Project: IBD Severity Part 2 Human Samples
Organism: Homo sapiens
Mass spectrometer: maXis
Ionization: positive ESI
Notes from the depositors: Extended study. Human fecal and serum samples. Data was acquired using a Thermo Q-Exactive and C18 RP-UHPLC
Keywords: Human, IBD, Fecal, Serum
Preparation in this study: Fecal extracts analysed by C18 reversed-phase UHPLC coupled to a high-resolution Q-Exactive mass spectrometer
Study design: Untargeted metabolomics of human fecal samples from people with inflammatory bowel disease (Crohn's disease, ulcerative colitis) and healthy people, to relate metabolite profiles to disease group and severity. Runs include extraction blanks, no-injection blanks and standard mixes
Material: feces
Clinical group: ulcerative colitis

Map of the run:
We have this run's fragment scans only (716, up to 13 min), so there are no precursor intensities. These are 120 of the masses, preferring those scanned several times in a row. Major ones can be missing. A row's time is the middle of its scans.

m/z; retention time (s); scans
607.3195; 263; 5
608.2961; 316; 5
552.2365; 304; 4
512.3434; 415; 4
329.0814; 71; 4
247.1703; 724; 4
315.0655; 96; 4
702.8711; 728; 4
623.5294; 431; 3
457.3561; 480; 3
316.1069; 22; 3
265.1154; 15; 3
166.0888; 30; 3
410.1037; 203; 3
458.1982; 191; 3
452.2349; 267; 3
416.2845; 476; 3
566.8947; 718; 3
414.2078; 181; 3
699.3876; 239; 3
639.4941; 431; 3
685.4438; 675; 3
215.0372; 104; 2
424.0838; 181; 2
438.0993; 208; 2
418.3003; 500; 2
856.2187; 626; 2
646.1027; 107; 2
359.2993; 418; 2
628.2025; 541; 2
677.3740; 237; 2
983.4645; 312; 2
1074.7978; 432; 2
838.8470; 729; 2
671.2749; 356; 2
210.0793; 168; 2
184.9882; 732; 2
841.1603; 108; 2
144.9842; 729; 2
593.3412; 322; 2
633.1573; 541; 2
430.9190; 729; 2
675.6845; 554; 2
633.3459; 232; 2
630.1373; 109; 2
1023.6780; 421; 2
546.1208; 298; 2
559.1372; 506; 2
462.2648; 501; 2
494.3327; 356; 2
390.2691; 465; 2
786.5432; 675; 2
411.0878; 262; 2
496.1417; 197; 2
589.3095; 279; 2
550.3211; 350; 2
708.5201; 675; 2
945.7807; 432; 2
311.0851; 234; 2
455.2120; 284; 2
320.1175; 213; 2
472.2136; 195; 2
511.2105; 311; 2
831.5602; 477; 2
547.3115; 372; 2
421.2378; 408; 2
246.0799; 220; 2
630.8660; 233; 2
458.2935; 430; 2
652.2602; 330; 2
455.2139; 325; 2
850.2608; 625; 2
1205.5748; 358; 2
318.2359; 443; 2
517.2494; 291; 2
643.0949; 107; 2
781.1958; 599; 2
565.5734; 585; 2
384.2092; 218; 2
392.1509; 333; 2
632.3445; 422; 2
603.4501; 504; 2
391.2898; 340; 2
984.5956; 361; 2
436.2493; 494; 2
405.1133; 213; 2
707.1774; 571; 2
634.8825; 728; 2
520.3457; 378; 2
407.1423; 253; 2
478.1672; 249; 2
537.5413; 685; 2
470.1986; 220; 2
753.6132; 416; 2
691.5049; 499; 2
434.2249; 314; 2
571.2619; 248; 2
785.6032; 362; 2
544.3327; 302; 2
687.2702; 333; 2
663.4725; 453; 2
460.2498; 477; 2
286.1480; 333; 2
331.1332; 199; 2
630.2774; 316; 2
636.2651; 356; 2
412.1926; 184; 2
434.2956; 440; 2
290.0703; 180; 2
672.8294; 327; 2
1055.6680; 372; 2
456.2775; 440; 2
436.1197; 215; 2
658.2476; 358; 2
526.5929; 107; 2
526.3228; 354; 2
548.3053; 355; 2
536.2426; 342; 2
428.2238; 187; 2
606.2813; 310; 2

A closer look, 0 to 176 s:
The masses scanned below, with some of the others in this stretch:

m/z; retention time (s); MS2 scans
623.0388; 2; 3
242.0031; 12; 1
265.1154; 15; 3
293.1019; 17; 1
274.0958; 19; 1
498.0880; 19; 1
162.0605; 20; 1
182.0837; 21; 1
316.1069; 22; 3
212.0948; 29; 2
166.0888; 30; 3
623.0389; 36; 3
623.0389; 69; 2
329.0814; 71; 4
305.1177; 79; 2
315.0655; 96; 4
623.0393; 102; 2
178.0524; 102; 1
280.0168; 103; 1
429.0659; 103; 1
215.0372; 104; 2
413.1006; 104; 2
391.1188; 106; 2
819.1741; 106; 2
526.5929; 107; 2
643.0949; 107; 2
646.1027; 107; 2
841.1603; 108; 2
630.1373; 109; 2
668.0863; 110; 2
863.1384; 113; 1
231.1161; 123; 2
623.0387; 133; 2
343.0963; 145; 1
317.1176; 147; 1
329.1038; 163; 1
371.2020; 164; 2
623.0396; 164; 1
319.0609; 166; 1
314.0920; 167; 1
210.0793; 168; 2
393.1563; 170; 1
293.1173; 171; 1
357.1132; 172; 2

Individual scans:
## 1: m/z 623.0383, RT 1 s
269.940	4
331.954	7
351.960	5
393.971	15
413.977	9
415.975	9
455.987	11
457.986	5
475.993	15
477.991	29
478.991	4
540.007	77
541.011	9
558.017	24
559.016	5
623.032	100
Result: Reads as inorganic or metal-containing ion. A better scan would help confirm this. Confidence 0.76.

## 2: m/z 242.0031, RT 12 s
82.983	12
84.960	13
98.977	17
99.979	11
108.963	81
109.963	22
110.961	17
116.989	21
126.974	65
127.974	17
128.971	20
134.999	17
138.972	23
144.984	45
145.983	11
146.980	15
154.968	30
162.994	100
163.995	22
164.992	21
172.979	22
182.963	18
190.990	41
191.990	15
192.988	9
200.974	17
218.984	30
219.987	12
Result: Reads as inorganic or metal-containing ion. Confidence 0.80.

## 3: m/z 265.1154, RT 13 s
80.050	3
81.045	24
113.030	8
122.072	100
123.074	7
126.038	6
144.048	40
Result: Ion formula probably C12H17N4OS+. A better scan would help confirm this. Confidence 0.70.
Fragment ions: 144.048 C6H10NOS+ (C6H7N3 lost) | 126.038 C6H8NS+ (C6H9N3O lost) | 81.045 C4H5N2+ (C8H12N2OS lost)

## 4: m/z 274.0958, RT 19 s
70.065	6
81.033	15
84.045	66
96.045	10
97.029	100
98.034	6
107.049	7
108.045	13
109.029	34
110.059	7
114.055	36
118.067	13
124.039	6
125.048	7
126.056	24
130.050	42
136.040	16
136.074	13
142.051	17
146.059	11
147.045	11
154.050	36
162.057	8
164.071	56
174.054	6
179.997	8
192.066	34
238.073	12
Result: Likely formula C11H15NO7 ([M+H]+, ion C11H16NO7+). Confidence 0.73. Likely class: Carboxylic acids and derivatives.
Ranked candidates for C11H17NO8 [M+H-H2O]+: O=C(O)C1CCC(=O)N1CC1(O)OCC(O)C(O)C1O 0.08 | N-Fructosyl pyroglutamate, O=C(O)C1CCC(=O)N1CC1(O)OC(CO)C(O)C1O 0.07 | something else 0.85
Fragment ions: 192.066 C10H10NO3+ | 174.054 C10H8NO2+ | 164.071 C9H10NO2+ (C2H6O5 lost) | 154.050 C7H8NO3+ (C4H8O4 lost) | 147.045 C9H7O2+ | 146.059 C9H8NO+ | 142.051 C6H8NO3+ (C5H8O4 lost) | 136.074 C8H10NO+ (C3H6O6 lost) | 136.040 C7H6NO2+ (C4H10O5 lost) | 130.050 C5H8NO3+ (C6H8O4 lost) | 126.056 C6H8NO2+ (C5H8O5 lost) | 124.039 C6H6NO2+ (C5H10O5 lost) | 114.055 C5H8NO2+ (C6H8O5 lost) | 110.059 C6H8NO+ (C5H8O6 lost) | 109.029 C6H5O2+ (C5H11NO5 lost) | 108.045 C6H6NO+ (C5H10O6 lost) | 107.049 C7H7O+ (C4H9NO6 lost) | 97.029 C5H5O2+ (C6H11NO5 lost) | 96.045 C5H6NO+ (C6H10O6 lost) | 84.045 C4H6NO+ (C7H10O6 lost) | 81.033 C5H5O+ (C6H11NO6 lost) | 70.065 C4H8N+

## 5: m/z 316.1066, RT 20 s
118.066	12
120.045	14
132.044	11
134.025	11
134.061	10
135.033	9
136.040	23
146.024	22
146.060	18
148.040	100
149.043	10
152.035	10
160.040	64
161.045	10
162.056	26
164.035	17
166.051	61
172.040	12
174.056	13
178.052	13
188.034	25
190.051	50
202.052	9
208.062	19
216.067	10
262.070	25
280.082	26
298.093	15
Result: Likely calcium adduct ion: CaC12H22NO6+. Confidence 0.64.

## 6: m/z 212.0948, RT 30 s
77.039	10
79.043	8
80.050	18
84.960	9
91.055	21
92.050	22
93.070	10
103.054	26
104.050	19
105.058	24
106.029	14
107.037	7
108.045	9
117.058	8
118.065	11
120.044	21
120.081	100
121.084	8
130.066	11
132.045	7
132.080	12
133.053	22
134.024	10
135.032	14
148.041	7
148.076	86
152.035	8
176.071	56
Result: Likely formula C10H13NO4 ([M+H]+, ion C10H14NO4+). A better scan would help confirm this. Confidence 0.76.
Ranked candidates for C10H13NO4 [M+H]+: CC(O)CNc1cc(C(=O)O)ccc1O 0.12 | CC(O)CNc1c(O)cccc1C(=O)O 0.07 | CC(O)CNc1ccc(O)c(C(=O)O)c1 (in silico) 0.05 | something else 0.76
Fragment ions: 176.071 C10H10NO2+ (2 H2O lost) | 152.035 C7H6NO3+ (C3H8O lost) | 148.076 C9H10NO+ (CH2O2 + H2O lost) | 134.024 C7H4NO2+ | 132.080 C9H10N+ (CH4O4 lost) | 132.045 C8H6NO+ | 130.066 C9H8N+ | 120.081 C8H10N+ (C2H4O4 lost) | 120.044 C7H6NO+ (C3H8O3 lost) | 118.065 C8H8N+ (C2H6O4 lost) | 108.045 C6H6NO+ (C4H8O3 lost) | 106.029 C6H4NO+ (C4H10O3 lost) | 104.050 C7H6N+ (C3H8O4 lost) | 103.054 C8H7+ (C2H7NO4 lost) | 93.070 C7H9+ (C3H5NO4 lost) | 92.050 C6H6N+ (C4H8O4 lost) | 91.055 C7H7+ (C3H7NO4 lost) | 80.050 C5H6N+ (C5H8O4 lost) | 77.039 C6H5+ (C4H9NO4 lost)

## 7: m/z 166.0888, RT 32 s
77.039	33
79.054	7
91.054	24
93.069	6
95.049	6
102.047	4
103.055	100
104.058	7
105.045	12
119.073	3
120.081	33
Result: Tentatively Phenylalanine, NC(Cc1ccccc1)C(=O)O or a related isomer (C9H11NO2, [M+H]+). Confidence 0.54.
Ranked candidates for C9H11NO2 [M+H]+: Phenylalanine, NC(Cc1ccccc1)C(=O)O 0.36 | something else 0.64
Fragment ions: 120.081 C8H10N+ (CH2O2 lost) | 103.055 C8H7+ (CH5NO2 lost) | 95.049 C6H7O+ (C3H5NO lost) | 93.069 C7H9+ (C2H3NO2 lost) | 91.054 C7H7+ (C2H5NO2 lost) | 79.054 C6H7+ (C3H5NO2 lost) | 77.039 C6H5+ (C3H7NO2 lost)

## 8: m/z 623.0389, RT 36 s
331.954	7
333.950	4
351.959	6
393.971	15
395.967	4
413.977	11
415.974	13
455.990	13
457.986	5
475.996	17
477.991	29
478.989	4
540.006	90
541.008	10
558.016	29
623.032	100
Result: Reads as inorganic or metal-containing ion. A better scan would help confirm this. Confidence 0.77.

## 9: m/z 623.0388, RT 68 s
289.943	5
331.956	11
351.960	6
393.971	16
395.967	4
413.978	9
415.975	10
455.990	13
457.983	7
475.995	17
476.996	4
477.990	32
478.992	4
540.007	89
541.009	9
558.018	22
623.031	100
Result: Reads as inorganic or metal-containing ion. A better scan would help confirm this. Confidence 0.75.

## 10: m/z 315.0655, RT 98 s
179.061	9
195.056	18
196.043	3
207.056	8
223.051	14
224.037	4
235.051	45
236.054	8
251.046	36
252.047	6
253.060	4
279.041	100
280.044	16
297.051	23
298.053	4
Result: Likely formula C15H10N2O6 ([M+H]+, ion C15H11N2O6+). A better scan would help confirm this. Confidence 0.90.
Fragment ions: 297.051 C15H9N2O5+ (H2O lost) | 223.051 C13H7N2O2+ (C2H4O4 lost) | 207.056 C13H7N2O+ (C2H4O5 lost) | 195.056 C12H7N2O+ (C3H4O5 lost) | 179.061 C12H7N2+ (C3H4O6 lost)

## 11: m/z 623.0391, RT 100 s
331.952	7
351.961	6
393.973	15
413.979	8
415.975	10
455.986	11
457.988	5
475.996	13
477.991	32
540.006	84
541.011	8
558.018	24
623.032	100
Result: Reads as inorganic or metal-containing ion. A better scan would help confirm this. Confidence 0.76.

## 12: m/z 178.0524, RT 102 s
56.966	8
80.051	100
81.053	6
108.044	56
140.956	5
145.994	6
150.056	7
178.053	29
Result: Likely formula C9H7NO3 ([M+H]+, ion C9H8NO3+). Confidence 0.89.
Ranked candidates: N-Acetyl Mesalazine, CC(=O)Nc1ccc(O)c(C(=O)O)c1 as [M+H-H2O]+ 0.17 | 4-acetamidosalicylic acid, CC(=O)Nc1ccc(C(=O)O)c(O)c1 as [M+H-H2O]+ 0.06 | 4-(furan-2-ylmethylidene)-2-methyl-1,3-oxazol-5-one, CC1=NC(=Cc2ccco2)C(=O)O1 as [M+H]+ 0.04 | 4-(furan-3-ylmethylidene)-2-methyl-1,3-oxazol-5-one, CC1=NC(=Cc2ccoc2)C(=O)O1 as [M+H]+ 0.04 | something else 0.69
Fragment ions: 150.056 C8H8NO2+ (CO lost) | 108.044 C6H6NO+ (C3H2O2 lost) | 80.051 C5H6N+ (C4H2O3 lost)

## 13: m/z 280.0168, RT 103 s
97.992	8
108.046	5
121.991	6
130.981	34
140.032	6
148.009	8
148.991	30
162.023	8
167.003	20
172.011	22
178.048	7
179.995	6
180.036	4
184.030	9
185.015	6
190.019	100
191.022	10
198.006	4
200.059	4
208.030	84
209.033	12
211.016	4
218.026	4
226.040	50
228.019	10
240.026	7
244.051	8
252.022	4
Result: Reads as metal adduct ion. Confidence 0.79.

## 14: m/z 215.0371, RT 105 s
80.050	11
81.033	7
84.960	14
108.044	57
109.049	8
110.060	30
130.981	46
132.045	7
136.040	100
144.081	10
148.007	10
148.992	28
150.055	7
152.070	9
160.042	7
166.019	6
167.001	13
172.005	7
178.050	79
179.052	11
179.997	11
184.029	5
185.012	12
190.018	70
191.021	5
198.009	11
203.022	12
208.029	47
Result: Likely calcium adduct ion: CaC6H11N2O4+. Confidence 0.74.

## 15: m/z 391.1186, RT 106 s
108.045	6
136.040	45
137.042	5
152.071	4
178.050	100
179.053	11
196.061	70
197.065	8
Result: Ion formula probably C18H19N2O8+. Another ion of the same compound would help confirm this. Confidence 0.66.
Fragment ions: 196.061 C9H10NO4+ (C9H9NO4 lost) | 178.050 C9H8NO3+ | 152.071 C8H10NO2+ | 136.040 C7H6NO2+ | 108.045 C6H6NO+

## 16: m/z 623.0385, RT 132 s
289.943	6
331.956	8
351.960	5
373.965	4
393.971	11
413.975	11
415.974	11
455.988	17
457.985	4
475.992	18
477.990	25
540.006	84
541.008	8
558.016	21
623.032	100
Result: Reads as inorganic or metal-containing ion. A better scan would help confirm this. Confidence 0.77.

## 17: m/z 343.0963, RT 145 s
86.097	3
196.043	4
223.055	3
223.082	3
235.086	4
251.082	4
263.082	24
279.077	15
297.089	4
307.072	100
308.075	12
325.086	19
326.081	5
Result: Likely formula C17H14N2O6 ([M+H]+, ion C17H15N2O6+). Confidence 0.74.
Fragment ions: 307.072 C17H11N2O4+ (2 H2O lost) | 279.077 C16H11N2O3+ (CH2O2 + H2O lost) | 263.082 C16H11N2O2+ (CH4O4 lost)

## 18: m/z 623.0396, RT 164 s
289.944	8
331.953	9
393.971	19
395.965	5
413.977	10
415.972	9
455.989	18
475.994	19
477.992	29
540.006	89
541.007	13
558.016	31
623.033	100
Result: Reads as inorganic or metal-containing ion. A better scan would help confirm this. Confidence 0.76.

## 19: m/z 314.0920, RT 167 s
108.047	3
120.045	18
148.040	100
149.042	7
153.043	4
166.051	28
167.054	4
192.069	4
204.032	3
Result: Likely formula C13H15NO8 ([M+H]+, ion C13H16NO8+). A better scan would help confirm this. Confidence 0.85.
Fragment ions: 148.040 C8H6NO2+ (C5H10O6 lost) | 120.045 C7H6NO+ (C6H10O7 lost)

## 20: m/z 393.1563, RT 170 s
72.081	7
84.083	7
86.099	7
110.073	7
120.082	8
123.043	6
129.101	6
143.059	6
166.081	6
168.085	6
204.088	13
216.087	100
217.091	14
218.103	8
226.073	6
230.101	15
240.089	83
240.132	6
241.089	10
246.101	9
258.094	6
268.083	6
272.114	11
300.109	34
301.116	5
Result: Tentatively COC(=O)NC(C(=O)OC)C(O)Cc1c(C)nc2n(C)c3nc[nH]c3c(=O)n12 (C16H20N6O6, [M+H]+). Confidence 0.63. Likely class: Carboxylic acids and derivatives.
Ranked candidates for C16H20N6O6 [M+H]+: COC(=O)NC(C(=O)OC)C(O)Cc1c(C)nc2n(C)c3nc[nH]c3c(=O)n12 0.63 | COC(=O)NC(CC(O)c1c(C)nc2n(C)c3nc[nH]c3c(=O)n12)C(=O)OC (in silico) 0.03 | something else 0.34
Fragment ions: 300.109 C14H14N5O3+ (C2H7NO3 lost) | 268.083 C13H10N5O2+ | 258.094 C11H16NO6+ (C5H5N5 lost) | 240.132 C11H18N3O3+ (C5H3N3O3 lost) | 240.089 C12H10N5O+ (C4H11NO5 lost) | 226.073 C11H8N5O+ (C5H13NO5 lost) | 166.081 C4H12N3O4+ | 143.059 C9H7N2+ | 129.101 C6H13N2O+ | 123.043 C7H7O2+ | 72.081 C4H10N+

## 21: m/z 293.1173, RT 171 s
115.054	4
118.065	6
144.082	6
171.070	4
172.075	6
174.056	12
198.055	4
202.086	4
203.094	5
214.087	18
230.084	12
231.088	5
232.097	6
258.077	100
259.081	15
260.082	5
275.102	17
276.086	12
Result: Ion formula probably C14H17N2O5+. A better scan would help confirm this. Confidence 0.84.
Fragment ions: 276.086 C14H14NO5+ (NH3 lost) | 275.102 C14H15N2O4+ (H2O lost) | 258.077 C14H12NO4+ (H2O + NH3 lost) | 232.097 C13H14NO3+ (CH3NO2 lost) | 214.087 C13H12NO2+ (CH5NO3 lost) | 198.055 C12H8NO2+ | 174.056 C10H8NO2+ (C4H9NO3 lost) | 172.075 C11H10NO+ (C3H7NO4 lost) | 144.082 C10H10N+ (C4H7NO5 lost) | 118.065 C8H8N+ (C6H9NO5 lost)

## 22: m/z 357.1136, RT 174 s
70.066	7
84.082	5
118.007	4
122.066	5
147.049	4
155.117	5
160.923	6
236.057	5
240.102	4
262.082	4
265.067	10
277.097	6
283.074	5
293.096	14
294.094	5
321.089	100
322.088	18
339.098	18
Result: Likely formula C18H16N2O6 ([M+H]+, ion C18H17N2O6+). A better scan would help confirm this. Confidence 0.82.
Ranked candidates for C18H16N2O6 [M+H]+: minocromil, CCCc1c2nc(C(=O)O)cc(NC)c2cc2c(=O)cc(C(=O)O)oc12 0.05 | CC1(C)C=Cc2cc(-c3c(C(=O)O)c(N)[nH]c(=O)c3C(=O)O)ccc2O1 0.03 | CCCCc1cc2c(=O)cc(C(=O)O)[nH]c2c2c(=O)cc(C(=O)O)[nH]c12 0.03 | something else 0.89
Fragment ions: 339.098 C18H15N2O5+ (H2O lost) | 321.089 C18H13N2O4+ (2 H2O lost) | 277.097 C17H13N2O2+ (CH4O4 lost) | 265.067 C13H13O6+ (C5H4N2 lost) | 240.102 C15H14NO2+ (C3H3NO4 lost) | 84.082 C5H10N+ | 70.066 C4H8N+

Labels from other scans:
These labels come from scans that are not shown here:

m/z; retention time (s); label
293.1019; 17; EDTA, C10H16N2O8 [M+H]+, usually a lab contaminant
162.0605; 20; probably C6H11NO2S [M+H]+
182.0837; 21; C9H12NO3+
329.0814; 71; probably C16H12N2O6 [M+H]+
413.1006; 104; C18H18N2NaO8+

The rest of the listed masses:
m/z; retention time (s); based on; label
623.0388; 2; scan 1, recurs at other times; probably an inorganic or metal-containing ion (perhaps background, or a peak's tail)
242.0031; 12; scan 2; probably an inorganic or metal-containing ion
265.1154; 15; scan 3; tentatively C12H17N4OS+
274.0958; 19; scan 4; probably C11H15NO7 [M+H]+
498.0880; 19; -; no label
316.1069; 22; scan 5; probably a calcium adduct ion
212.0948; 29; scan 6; probably C10H13NO4 [M+H]+
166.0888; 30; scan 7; tentatively Phenylalanine or an isomer, C9H11NO2 [M+H]+
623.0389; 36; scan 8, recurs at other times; probably an inorganic or metal-containing ion (perhaps background, or a peak's tail)
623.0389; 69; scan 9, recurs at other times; probably an inorganic or metal-containing ion (perhaps background, or a peak's tail)
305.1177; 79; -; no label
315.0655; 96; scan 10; probably C15H10N2O6 [M+H]+
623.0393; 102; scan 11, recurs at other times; probably an inorganic or metal-containing ion (perhaps background, or a peak's tail)
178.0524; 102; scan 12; probably C9H7NO3 [M+H]+
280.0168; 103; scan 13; probably a metal adduct ion
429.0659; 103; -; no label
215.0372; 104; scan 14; probably a calcium adduct ion
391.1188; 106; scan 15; tentatively C18H19N2O8+
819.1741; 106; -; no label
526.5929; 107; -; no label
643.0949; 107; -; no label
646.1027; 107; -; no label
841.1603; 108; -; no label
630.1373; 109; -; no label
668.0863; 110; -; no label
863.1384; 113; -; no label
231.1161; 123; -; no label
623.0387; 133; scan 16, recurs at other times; probably an inorganic or metal-containing ion (perhaps background, or a peak's tail)
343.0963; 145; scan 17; probably C17H14N2O6 [M+H]+
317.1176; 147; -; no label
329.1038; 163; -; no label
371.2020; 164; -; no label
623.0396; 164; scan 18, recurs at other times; probably an inorganic or metal-containing ion (perhaps background, or a peak's tail)
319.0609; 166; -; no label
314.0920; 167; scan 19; probably C13H15NO8 [M+H]+
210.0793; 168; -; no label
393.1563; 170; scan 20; tentatively COC(=O)NC(C(=O)OC)C(O)Cc1c(C)nc2n(C)c3nc[nH]c3c(=O)n12, C16H20N6O6 [M+H]+
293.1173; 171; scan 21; tentatively C14H17N2O5+
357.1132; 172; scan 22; probably C18H16N2O6 [M+H]+